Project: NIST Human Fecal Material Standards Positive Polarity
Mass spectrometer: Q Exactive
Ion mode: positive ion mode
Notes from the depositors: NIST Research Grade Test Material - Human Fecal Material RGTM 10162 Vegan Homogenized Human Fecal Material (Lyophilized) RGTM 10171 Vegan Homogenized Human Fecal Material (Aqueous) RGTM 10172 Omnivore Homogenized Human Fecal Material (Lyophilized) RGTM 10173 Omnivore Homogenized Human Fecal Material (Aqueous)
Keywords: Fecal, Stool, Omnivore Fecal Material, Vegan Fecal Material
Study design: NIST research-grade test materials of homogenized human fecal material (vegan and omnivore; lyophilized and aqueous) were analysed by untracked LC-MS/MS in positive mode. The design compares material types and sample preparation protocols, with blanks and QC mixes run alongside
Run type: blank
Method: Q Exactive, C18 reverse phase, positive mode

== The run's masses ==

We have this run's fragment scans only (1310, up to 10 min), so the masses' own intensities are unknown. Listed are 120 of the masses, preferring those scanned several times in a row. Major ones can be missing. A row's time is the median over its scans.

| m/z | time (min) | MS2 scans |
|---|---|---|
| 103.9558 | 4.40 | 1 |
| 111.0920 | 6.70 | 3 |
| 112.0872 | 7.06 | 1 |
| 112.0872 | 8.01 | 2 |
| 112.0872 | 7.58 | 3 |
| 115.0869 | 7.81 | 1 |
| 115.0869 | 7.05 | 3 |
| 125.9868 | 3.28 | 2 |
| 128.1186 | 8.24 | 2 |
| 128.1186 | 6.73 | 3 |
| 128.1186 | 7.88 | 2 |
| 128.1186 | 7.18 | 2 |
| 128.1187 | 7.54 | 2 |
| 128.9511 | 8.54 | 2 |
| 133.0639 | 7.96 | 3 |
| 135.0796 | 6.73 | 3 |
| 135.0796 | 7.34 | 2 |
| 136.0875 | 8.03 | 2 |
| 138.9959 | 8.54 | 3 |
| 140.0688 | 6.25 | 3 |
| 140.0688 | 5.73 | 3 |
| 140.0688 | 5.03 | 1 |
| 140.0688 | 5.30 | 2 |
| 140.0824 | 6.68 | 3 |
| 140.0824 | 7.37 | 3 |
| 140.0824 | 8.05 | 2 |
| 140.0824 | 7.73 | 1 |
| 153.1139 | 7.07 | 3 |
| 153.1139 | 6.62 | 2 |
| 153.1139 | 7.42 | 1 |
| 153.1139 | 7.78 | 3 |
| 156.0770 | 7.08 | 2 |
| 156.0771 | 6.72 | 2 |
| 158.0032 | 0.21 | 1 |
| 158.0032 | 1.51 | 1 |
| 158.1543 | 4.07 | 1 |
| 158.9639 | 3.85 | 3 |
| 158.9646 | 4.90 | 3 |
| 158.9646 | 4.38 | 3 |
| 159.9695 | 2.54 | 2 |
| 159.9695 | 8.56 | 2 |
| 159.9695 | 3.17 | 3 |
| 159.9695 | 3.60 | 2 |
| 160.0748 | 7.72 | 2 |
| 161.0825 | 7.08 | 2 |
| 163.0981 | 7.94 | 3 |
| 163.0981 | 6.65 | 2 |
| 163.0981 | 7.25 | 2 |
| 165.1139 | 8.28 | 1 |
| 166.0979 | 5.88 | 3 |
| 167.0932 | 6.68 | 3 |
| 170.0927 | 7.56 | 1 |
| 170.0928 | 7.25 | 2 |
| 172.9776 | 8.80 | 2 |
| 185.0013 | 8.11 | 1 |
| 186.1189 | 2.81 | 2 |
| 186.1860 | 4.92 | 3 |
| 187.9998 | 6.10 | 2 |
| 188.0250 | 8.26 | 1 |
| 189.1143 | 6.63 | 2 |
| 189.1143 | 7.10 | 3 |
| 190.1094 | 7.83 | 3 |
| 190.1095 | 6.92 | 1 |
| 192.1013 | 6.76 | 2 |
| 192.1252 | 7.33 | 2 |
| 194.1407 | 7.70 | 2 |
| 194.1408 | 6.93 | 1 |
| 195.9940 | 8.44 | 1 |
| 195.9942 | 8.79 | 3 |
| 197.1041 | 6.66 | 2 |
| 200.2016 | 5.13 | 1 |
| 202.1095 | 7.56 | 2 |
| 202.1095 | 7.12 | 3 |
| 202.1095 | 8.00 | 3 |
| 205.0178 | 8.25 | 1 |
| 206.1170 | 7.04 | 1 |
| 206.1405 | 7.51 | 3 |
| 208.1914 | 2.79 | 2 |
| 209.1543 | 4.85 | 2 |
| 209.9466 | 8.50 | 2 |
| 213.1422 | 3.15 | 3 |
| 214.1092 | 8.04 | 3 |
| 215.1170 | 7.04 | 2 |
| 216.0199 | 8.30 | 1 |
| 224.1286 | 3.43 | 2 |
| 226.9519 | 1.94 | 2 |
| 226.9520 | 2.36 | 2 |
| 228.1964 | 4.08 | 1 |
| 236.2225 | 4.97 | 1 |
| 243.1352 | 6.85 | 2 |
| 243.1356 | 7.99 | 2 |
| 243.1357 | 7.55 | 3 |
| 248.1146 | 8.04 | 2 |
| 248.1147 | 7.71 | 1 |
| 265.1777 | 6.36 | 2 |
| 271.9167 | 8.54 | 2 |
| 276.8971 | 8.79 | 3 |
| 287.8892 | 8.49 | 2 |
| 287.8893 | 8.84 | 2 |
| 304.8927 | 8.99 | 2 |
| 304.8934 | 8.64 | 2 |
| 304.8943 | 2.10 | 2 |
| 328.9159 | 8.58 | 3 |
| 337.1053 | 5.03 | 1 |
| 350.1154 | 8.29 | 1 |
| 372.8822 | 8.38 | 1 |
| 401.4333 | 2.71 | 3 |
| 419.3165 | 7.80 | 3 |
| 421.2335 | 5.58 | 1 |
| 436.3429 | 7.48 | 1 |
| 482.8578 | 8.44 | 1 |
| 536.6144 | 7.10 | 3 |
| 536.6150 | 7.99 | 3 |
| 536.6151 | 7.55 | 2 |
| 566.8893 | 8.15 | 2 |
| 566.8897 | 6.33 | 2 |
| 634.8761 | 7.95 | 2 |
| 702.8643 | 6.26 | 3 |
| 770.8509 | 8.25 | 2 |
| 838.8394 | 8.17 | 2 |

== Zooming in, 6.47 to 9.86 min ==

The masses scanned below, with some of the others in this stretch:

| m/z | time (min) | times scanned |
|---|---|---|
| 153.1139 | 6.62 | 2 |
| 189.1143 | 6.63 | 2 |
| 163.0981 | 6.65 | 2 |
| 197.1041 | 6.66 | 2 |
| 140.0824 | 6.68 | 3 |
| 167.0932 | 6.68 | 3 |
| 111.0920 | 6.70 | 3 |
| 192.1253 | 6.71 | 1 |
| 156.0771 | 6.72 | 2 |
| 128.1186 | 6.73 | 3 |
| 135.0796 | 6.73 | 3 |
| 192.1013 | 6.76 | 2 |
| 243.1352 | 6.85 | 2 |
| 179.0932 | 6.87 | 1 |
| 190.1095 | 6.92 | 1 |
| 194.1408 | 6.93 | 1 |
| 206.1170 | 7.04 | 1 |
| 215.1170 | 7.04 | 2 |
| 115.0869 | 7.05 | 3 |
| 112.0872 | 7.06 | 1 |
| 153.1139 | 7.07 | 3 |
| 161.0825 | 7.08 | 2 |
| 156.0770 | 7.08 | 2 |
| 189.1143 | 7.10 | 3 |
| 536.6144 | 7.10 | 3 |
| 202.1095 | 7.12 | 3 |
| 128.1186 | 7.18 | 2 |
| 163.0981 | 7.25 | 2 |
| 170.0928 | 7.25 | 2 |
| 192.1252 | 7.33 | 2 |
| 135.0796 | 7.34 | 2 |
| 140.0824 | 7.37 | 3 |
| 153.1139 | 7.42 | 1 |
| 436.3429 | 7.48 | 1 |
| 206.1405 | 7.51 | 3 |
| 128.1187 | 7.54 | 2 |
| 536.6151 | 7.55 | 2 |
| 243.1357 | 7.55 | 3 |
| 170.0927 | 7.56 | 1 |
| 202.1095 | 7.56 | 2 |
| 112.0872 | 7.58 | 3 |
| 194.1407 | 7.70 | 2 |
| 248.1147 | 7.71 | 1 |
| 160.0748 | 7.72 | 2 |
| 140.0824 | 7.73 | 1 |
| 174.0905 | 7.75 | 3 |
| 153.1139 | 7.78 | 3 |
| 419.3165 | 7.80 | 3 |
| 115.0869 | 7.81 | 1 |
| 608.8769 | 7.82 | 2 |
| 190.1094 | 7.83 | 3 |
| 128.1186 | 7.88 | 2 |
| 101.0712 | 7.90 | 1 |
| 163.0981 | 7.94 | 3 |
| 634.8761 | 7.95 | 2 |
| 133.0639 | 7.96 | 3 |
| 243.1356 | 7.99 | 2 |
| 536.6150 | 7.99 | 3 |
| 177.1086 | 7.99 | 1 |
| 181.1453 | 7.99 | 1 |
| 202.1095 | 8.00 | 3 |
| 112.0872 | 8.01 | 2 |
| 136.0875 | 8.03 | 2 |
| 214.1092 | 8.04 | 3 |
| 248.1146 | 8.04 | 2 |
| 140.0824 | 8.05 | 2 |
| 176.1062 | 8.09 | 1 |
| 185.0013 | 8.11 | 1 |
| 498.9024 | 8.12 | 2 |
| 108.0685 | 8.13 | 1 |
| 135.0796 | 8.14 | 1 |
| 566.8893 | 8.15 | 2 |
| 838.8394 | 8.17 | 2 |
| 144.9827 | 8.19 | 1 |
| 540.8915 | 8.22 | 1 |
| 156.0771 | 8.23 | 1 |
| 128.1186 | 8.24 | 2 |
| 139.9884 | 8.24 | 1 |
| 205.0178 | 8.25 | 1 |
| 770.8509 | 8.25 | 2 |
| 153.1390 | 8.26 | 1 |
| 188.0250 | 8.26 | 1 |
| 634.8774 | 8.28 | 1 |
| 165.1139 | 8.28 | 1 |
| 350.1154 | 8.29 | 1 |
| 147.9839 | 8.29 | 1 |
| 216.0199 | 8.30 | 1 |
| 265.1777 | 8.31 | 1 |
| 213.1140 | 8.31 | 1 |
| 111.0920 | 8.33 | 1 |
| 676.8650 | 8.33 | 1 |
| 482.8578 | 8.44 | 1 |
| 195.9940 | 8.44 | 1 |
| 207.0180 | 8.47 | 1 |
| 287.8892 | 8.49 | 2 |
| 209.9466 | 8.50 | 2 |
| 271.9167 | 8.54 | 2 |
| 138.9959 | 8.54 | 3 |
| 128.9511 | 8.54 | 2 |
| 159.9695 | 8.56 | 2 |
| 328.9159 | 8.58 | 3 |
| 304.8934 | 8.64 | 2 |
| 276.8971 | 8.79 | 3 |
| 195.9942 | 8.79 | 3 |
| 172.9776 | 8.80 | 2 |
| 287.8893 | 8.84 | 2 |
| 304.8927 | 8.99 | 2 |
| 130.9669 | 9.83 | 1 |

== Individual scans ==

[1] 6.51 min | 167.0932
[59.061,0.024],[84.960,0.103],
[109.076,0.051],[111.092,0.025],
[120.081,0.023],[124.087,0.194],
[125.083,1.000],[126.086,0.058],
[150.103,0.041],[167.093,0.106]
Ion C7H11N4O+, likely [M+H]+ of C7H10N4O; structure open. Class: Organonitrogen compounds.
Annotated peaks:
  109.076 C6H9N2+
  124.087 C6H10N3+
  125.083 C5H9N4+
  167.093 precursor
Possible structures for C7H10N4O [M+H]+ (probability):
  CC(=O)Nc1nc(C)nc(C)n1 (in silico) 0.06
  CC(=O)Nc1nnc(C)c(C)n1 (in silico) 0.05
  N-[6-(methylamino)pyrimidin-4-yl]acetamide, CNc1cc(NC(C)=O)ncn1 0.04
  something else 0.85

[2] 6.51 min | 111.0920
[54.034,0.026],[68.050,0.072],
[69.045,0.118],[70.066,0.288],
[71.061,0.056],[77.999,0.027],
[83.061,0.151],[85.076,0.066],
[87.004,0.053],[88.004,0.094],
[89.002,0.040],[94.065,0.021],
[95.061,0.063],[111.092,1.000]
Composition C6H11N2+; not identified further.
Annotated peaks:
  54.034 C3H4N+
  68.050 C4H6N+
  69.045 C3H5N2+
  70.066 C4H8N+
  71.061 C3H7N2+
  83.061 C4H7N2+
  85.076 C4H9N2+
  94.065 C6H8N+
  95.061 C5H7N2+
  111.092 precursor

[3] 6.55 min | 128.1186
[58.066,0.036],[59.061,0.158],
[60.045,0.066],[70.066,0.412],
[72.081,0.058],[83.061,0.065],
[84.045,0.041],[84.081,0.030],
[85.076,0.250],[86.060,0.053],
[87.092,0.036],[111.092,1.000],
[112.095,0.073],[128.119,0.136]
Composition C6H14N3+; not identified further.
Annotated peaks:
  59.061 C2H7N2+
  70.066 C4H8N+
  72.081 C4H10N+
  83.061 C4H7N2+
  85.076 C4H9N2+
  111.092 C6H11N2+
  128.119 precursor
Possible structures for C6H13N3 [M+H]+ (probability):
  2-(2-methyl-4,5-dihydroimidazol-1-yl)ethanamine, CC1=NCCN1CCN 0.10
  something else 0.90

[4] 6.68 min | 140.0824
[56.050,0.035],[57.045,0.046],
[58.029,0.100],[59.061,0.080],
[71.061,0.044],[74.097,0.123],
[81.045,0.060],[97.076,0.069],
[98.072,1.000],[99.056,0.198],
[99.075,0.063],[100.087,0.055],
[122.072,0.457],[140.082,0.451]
Ion C6H10N3O+, likely [M+H]+ of C6H9N3O; structure open.
Annotated peaks:
  57.045 C2H5N2+
  58.029 C2H4NO+
  59.061 C2H7N2+
  71.061 C3H7N2+
  81.045 C4H5N2+
  97.076 C5H9N2+
  98.072 C4H8N3+
  99.056 C4H7N2O+
  122.072 C6H8N3+
  140.082 precursor

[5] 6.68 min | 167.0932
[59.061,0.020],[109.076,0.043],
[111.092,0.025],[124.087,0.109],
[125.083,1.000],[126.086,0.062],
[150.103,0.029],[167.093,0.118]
Composition C7H11N4O+; not identified further. Class: Organonitrogen compounds.
Annotated peaks:
  109.076 C6H9N2+
  124.087 C6H10N3+
  125.083 C5H9N4+
  167.093 precursor

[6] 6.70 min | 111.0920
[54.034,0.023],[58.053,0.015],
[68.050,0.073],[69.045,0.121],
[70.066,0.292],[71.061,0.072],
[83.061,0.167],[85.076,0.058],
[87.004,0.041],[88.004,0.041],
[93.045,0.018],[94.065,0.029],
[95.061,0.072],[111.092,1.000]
Composition C6H11N2+; not identified further.
Annotated peaks:
  54.034 C3H4N+
  68.050 C4H6N+
  69.045 C3H5N2+
  70.066 C4H8N+
  71.061 C3H7N2+
  83.061 C4H7N2+
  85.076 C4H9N2+
  94.065 C6H8N+
  95.061 C5H7N2+
  111.092 precursor

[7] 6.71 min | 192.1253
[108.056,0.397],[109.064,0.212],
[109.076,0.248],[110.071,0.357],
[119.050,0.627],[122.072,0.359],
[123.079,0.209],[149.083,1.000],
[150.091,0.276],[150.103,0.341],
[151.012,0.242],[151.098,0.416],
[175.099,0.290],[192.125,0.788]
Tentative composition C9H14N5+.
Annotated peaks:
  108.056 C5H6N3+
  109.064 C5H7N3+•
  109.076 C6H9N2+
  110.071 C5H8N3+
  122.072 C6H8N3+
  123.079 C6H9N3+•
  149.083 C7H9N4+
  150.091 C7H10N4+•
  150.103 C8H12N3+
  151.098 C7H11N4+
  175.099 C9H11N4+
  192.125 precursor

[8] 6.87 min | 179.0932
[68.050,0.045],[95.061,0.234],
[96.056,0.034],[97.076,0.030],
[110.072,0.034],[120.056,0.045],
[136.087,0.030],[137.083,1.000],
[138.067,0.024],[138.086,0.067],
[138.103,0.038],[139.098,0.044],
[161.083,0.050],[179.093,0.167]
Composition C8H11N4O+; not identified further.
Annotated peaks:
  68.050 C4H6N+
  95.061 C5H7N2+
  120.056 C6H6N3+
  137.083 C6H9N4+
  161.083 C8H9N4+
  179.093 precursor

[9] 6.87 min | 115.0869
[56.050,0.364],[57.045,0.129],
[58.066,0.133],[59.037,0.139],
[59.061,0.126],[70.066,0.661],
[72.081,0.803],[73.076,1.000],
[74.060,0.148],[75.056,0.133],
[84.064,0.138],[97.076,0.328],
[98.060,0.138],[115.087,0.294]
Ion C5H11N2O+, likely [M+H]+ of C5H10N2O; structure open.
Annotated peaks:
  56.050 C3H6N+
  57.045 C2H5N2+
  58.066 C3H8N+
  59.061 C2H7N2+
  70.066 C4H8N+
  72.081 C4H10N+
  73.076 C3H9N2+
  74.060 C3H8NO+
  75.056 C2H7N2O+
  97.076 C5H9N2+
  98.060 C5H8NO+
  115.087 precursor

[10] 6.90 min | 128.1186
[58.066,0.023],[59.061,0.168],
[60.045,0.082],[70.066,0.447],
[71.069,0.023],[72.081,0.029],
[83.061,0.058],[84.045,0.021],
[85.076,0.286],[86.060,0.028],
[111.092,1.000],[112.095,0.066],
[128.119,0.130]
Composition C6H14N3+; not identified further.
Annotated peaks:
  59.061 C2H7N2+
  70.066 C4H8N+
  83.061 C4H7N2+
  85.076 C4H9N2+
  111.092 C6H11N2+
  128.119 precursor
Possible structures for C6H13N3 [M+H]+ (probability):
  2-(2-methyl-4,5-dihydroimidazol-1-yl)ethanamine, CC1=NCCN1CCN 0.10
  something else 0.90

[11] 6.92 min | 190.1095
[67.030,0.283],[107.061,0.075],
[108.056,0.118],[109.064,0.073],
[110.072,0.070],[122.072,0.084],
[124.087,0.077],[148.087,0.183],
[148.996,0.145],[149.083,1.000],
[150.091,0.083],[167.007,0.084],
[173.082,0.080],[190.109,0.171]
Composition C9H12N5+; not identified further.
Annotated peaks:
  67.030 C3H3N2+
  107.061 C6H7N2+
  108.056 C5H6N3+
  110.072 C5H8N3+
  122.072 C6H8N3+
  124.087 C6H10N3+
  148.087 C8H10N3+
  149.083 C7H9N4+
  173.082 C9H9N4+
  190.109 precursor

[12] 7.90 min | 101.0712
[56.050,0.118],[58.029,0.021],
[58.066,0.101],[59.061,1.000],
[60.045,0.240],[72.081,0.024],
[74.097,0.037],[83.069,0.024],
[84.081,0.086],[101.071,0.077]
Ion C4H9N2O+, likely [M+H]+ of C4H8N2O; structure open.
Annotated peaks:
  56.050 C3H6N+
  58.066 C3H8N+
  59.061 C2H7N2+
  60.045 C2H6NO+
  101.071 precursor

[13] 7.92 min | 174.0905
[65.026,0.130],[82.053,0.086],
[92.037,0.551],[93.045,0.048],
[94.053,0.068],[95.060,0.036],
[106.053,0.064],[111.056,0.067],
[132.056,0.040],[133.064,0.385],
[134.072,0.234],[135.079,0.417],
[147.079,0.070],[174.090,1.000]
Mass differences fit HCN to 147.079. Fragments with one fitting formula: 134.072 C7H8N3+, 132.056 C7H6N3+.

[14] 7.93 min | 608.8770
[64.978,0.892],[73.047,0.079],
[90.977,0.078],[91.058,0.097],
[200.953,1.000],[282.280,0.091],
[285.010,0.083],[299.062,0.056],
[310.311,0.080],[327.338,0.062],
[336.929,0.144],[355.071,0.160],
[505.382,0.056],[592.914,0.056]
Likely inorganic or metal-containing ion.

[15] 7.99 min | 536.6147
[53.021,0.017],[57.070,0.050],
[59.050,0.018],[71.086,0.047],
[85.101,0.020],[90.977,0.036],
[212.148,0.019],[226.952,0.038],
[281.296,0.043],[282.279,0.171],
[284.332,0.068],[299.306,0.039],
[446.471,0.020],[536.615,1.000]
Fragments with one fitting formula: 85.101 C6H13+, 71.086 C5H11+, 59.050 C3H7O+, 57.070 C4H9+.

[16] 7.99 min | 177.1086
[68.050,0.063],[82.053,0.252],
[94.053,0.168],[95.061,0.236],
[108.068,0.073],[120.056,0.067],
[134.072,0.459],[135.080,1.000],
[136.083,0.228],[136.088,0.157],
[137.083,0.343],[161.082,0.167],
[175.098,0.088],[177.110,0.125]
Not annotated.

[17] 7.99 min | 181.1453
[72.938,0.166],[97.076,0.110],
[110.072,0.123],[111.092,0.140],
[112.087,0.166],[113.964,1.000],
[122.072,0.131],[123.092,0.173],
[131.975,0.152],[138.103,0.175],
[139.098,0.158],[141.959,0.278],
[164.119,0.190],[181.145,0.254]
Tentative composition C9H17N4+. Another ion of the same compound would help confirm this. Much of the strong signal is not assigned to this ion.

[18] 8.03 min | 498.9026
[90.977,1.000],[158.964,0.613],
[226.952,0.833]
Likely salt cluster ion.

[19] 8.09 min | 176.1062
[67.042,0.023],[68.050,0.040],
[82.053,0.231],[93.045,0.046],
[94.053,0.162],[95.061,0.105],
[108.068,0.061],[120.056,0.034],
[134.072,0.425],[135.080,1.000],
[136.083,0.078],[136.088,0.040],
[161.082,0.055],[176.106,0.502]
Fragments with one fitting formula: 161.082 C8H9N4+, 134.072 C7H8N3+.

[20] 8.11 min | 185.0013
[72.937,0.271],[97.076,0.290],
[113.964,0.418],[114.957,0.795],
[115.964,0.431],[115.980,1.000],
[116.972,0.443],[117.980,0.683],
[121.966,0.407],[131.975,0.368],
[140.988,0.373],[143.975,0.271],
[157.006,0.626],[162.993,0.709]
Mass differences fit CO to 157.006.

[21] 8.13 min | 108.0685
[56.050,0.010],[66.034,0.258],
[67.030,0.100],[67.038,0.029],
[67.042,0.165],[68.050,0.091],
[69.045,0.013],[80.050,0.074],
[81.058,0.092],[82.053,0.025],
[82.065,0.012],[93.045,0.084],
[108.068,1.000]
Mass differences fit HCN to 81.058. Fragments with one fitting formula: 93.045 C5H5N2+, 80.050 C5H6N+, 68.050 C4H6N+, 67.030 C3H3N2+, 66.034 C4H4N+.

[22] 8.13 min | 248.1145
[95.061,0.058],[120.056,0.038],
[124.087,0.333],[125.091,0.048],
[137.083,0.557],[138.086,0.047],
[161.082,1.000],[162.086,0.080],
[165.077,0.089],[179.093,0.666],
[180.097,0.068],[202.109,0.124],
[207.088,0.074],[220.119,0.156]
Tentative composition C11H14N5O2+.
Annotated peaks:
  95.061 C5H7N2+
  124.087 C6H10N3+
  137.083 C6H9N4+
  161.082 C8H9N4+
  165.077 C7H9N4O+
  179.093 C8H11N4O+
  202.109 C10H12N5+
  207.088 C9H11N4O2+
  220.119 C10H14N5O+

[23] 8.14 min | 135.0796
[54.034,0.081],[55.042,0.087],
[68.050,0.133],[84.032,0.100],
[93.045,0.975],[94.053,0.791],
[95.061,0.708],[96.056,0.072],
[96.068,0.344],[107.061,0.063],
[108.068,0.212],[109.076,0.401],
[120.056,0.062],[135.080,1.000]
Mass differences fit HCN to 108.068. Fragments with one fitting formula: 120.056 C6H6N3+, 107.061 C6H7N2+, 96.056 C4H6N3+, 95.061 C5H7N2+, 93.045 C5H5N2+, 68.050 C4H6N+.

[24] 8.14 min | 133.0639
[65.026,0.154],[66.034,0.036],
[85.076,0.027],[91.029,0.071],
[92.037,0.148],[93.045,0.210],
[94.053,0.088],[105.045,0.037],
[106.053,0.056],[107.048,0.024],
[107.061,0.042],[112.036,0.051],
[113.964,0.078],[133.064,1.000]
Mass differences fit HCN to 106.053. Fragments with one fitting formula: 105.045 C6H5N2+, 93.045 C5H5N2+, 91.029 C5H3N2+, 66.034 C4H4N+.

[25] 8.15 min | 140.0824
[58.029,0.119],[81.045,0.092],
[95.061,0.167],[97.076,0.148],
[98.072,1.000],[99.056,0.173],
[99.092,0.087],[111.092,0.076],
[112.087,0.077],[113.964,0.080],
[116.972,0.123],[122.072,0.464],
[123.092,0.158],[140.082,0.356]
Ion C6H10N3O+, likely [M+H]+ of C6H9N3O; structure open.
Annotated peaks:
  58.029 C2H4NO+
  81.045 C4H5N2+
  95.061 C5H7N2+
  97.076 C5H9N2+
  98.072 C4H8N3+
  99.056 C4H7N2O+
  112.087 C5H10N3+
  122.072 C6H8N3+
  140.082 precursor

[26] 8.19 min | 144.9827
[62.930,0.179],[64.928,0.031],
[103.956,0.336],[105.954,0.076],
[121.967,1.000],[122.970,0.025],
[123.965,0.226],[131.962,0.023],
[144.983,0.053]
Likely inorganic or metal-containing ion.

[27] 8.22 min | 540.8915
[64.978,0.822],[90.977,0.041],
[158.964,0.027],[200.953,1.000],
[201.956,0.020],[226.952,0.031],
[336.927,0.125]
Likely inorganic or metal-containing ion.

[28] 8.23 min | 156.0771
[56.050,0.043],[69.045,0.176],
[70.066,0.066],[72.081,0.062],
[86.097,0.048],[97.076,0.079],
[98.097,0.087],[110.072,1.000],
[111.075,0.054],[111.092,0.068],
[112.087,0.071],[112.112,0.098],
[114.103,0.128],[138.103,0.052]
Tentatively histidine, NC(Cc1c[nH]cn1)C(=O)O (C6H9N3O2, [M+H]+).
Annotated peaks:
  56.050 C3H6N+
  69.045 C3H5N2+
  70.066 C4H8N+
  72.081 C4H10N+
  97.076 C5H9N2+
  110.072 C5H8N3+
  112.087 C5H10N3+
Possible structures for C6H9N3O2 [M+H]+ (probability):
  histidine, NC(Cc1c[nH]cn1)C(=O)O 0.63
  something else 0.37

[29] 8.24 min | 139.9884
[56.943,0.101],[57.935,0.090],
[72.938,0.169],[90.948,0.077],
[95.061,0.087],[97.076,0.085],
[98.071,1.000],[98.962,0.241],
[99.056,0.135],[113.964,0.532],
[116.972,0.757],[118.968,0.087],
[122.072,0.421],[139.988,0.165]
Unassigned.

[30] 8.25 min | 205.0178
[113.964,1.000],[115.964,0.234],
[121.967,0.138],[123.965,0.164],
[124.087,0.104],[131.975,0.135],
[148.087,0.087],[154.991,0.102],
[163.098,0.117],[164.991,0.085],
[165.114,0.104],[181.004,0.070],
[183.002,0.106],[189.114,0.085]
Likely iron adduct ion: FeC7H9N4+. This scan alone may not settle the call.

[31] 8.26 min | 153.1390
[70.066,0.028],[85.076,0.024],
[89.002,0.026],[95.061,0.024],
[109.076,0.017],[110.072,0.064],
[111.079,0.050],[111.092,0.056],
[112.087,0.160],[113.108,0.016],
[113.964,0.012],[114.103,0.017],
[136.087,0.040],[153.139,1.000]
Tentative composition C9H17N2+.

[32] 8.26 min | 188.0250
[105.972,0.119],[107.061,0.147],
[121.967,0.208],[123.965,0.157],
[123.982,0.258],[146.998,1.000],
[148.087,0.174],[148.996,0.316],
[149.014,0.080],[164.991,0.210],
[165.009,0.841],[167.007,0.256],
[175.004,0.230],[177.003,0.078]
Likely iron adduct ion: FeC5H12N2O2+.

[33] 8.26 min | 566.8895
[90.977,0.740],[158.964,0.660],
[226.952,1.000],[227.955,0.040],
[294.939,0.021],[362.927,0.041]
Likely salt cluster ion.

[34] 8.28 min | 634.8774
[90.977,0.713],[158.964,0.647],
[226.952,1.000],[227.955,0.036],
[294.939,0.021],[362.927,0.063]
Likely salt cluster ion.

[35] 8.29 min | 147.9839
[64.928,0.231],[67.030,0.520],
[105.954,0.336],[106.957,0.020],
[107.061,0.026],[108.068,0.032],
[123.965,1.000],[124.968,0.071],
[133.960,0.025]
Likely inorganic or metal-containing ion. This scan alone may not settle the call.

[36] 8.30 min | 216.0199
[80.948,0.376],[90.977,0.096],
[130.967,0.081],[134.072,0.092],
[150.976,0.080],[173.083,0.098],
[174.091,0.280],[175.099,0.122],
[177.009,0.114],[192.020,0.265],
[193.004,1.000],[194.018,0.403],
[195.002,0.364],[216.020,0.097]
No annotation.

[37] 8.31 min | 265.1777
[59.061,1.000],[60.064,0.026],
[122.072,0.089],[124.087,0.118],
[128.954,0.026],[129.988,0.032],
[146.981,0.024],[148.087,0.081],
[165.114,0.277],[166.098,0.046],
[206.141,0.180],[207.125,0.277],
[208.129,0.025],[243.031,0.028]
Fragments with one fitting formula: 165.114 C8H13N4+, 148.087 C8H10N3+, 124.087 C6H10N3+, 122.072 C6H8N3+, 59.061 C2H7N2+. Formula candidates: C12H21N6O+ 0.23.

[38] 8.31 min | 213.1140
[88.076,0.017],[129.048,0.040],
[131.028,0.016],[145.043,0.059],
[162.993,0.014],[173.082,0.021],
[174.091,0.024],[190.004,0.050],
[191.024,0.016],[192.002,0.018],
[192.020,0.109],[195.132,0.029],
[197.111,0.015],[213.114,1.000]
Tentative composition C12H13N4+. Another ion of the same compound would help confirm this.

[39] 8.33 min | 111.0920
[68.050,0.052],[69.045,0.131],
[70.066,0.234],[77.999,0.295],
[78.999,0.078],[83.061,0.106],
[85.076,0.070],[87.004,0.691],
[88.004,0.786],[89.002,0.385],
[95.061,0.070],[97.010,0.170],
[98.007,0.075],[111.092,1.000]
Composition C6H11N2+; not identified further. This scan alone may not settle the call. Much of the strong signal is not assigned to this ion.

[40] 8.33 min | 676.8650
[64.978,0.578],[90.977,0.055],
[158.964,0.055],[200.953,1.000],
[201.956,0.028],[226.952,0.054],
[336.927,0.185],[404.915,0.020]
Likely inorganic or metal-containing ion.

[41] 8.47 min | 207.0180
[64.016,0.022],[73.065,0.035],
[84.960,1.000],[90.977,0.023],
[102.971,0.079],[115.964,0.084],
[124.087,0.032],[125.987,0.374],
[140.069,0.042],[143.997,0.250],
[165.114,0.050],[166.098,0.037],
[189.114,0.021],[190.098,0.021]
Likely inorganic or metal-containing ion.

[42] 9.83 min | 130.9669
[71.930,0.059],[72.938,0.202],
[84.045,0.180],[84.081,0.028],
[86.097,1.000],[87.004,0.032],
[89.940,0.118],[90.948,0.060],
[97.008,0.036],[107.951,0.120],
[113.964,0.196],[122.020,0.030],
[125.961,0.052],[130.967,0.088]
Likely iron adduct ion: FeC2H5NO2+.

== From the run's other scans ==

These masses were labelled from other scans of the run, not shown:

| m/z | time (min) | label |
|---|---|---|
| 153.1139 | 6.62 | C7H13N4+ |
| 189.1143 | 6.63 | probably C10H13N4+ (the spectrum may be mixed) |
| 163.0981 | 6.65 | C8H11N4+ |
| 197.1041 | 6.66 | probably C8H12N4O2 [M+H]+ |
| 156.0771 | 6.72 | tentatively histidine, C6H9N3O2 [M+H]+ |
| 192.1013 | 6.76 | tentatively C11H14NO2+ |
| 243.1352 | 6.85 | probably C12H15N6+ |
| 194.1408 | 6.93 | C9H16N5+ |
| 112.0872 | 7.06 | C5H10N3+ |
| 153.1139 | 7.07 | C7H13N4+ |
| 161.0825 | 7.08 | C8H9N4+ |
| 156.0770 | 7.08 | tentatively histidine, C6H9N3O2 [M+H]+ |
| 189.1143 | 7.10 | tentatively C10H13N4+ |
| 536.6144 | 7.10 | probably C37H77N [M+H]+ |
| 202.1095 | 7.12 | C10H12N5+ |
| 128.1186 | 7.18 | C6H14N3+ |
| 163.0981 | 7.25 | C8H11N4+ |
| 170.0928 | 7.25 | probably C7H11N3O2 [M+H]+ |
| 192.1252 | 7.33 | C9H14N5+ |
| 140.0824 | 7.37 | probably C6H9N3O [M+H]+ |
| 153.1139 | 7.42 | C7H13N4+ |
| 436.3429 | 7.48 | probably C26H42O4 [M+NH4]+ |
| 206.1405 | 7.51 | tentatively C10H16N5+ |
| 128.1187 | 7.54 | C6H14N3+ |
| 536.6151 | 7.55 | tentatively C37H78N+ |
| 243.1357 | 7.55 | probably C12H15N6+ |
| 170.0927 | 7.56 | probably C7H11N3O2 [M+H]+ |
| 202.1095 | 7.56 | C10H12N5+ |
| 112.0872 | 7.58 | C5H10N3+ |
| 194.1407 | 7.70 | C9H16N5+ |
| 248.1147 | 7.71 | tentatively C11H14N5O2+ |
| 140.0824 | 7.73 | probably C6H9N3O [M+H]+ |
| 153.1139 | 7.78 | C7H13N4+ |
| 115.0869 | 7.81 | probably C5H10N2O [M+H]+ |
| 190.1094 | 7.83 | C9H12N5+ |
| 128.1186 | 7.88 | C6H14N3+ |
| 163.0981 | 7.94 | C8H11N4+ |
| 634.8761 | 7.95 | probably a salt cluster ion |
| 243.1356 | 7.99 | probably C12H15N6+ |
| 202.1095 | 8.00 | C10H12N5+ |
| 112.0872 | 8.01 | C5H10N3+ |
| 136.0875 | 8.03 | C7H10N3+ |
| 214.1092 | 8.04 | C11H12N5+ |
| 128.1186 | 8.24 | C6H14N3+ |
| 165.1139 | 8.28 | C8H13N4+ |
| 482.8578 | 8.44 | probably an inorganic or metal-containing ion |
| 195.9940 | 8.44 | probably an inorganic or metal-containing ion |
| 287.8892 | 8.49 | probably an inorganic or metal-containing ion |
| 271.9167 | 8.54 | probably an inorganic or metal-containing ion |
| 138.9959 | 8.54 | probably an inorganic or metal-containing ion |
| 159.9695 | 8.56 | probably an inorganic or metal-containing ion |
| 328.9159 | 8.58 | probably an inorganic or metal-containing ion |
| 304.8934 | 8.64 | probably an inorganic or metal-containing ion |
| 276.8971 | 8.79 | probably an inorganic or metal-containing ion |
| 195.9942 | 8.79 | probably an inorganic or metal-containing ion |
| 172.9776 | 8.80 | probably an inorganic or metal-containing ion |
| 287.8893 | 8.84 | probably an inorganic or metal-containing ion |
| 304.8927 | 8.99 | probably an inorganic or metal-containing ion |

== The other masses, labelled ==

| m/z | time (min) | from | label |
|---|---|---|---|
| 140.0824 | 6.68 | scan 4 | probably C6H9N3O [M+H]+ |
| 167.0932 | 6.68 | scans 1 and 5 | probably C7H10N4O [M+H]+ |
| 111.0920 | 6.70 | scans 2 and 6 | C6H11N2+ |
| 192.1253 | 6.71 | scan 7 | tentatively C9H14N5+ |
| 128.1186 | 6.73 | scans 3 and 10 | C6H14N3+ |
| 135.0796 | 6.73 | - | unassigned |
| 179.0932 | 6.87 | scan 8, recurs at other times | C8H11N4O+ (perhaps background, or a peak's tail) |
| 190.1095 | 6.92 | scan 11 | C9H12N5+ |
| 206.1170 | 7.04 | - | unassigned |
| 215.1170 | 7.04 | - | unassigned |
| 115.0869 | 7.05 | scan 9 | probably C5H10N2O [M+H]+ |
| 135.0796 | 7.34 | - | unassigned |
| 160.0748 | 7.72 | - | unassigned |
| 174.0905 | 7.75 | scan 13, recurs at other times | unassigned (perhaps background, or a peak's tail) |
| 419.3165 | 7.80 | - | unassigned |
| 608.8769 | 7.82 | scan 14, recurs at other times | probably an inorganic or metal-containing ion (perhaps background, or a peak's tail) |
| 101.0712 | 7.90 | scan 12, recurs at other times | probably C4H8N2O [M+H]+ (perhaps background, or a peak's tail) |
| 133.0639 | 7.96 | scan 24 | unassigned |
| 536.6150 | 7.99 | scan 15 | unassigned |
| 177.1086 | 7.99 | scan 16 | unassigned |
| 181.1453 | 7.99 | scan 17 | tentatively C9H17N4+ (the spectrum may be mixed) |
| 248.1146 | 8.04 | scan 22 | tentatively C11H14N5O2+ |
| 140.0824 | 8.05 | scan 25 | probably C6H9N3O [M+H]+ |
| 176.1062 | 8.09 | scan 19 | unassigned |
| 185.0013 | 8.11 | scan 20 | unassigned |
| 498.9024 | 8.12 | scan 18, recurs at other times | probably a salt cluster ion (perhaps background, or a peak's tail) |
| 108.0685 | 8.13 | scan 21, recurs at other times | unassigned (perhaps background, or a peak's tail) |
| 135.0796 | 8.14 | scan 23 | unassigned |
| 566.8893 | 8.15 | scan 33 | probably a salt cluster ion |
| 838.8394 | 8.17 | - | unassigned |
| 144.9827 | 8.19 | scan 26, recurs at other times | probably an inorganic or metal-containing ion (perhaps background, or a peak's tail) |
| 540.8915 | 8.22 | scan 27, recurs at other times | probably an inorganic or metal-containing ion (perhaps background, or a peak's tail) |
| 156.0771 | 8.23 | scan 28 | tentatively histidine, C6H9N3O2 [M+H]+ |
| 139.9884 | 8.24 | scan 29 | unassigned |
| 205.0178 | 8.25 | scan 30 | probably an iron adduct ion |
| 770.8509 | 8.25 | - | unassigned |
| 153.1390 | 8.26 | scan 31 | tentatively C9H17N2+ |
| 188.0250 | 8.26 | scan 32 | probably an iron adduct ion |
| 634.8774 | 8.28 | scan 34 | probably a salt cluster ion |
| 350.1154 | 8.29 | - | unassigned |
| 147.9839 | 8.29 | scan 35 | probably an inorganic or metal-containing ion |
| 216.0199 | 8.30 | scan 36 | unassigned |
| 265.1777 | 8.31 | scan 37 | unassigned |
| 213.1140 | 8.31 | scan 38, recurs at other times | tentatively C12H13N4+ (perhaps background, or a peak's tail) |
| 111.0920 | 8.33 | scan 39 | probably C6H11N2+ (the spectrum may be mixed) |
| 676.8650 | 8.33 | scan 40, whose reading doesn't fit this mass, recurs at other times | unassigned (perhaps background, or a peak's tail) |
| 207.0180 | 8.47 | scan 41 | probably an inorganic or metal-containing ion |
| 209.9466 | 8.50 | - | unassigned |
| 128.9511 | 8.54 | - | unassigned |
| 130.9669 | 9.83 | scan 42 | probably an iron adduct ion |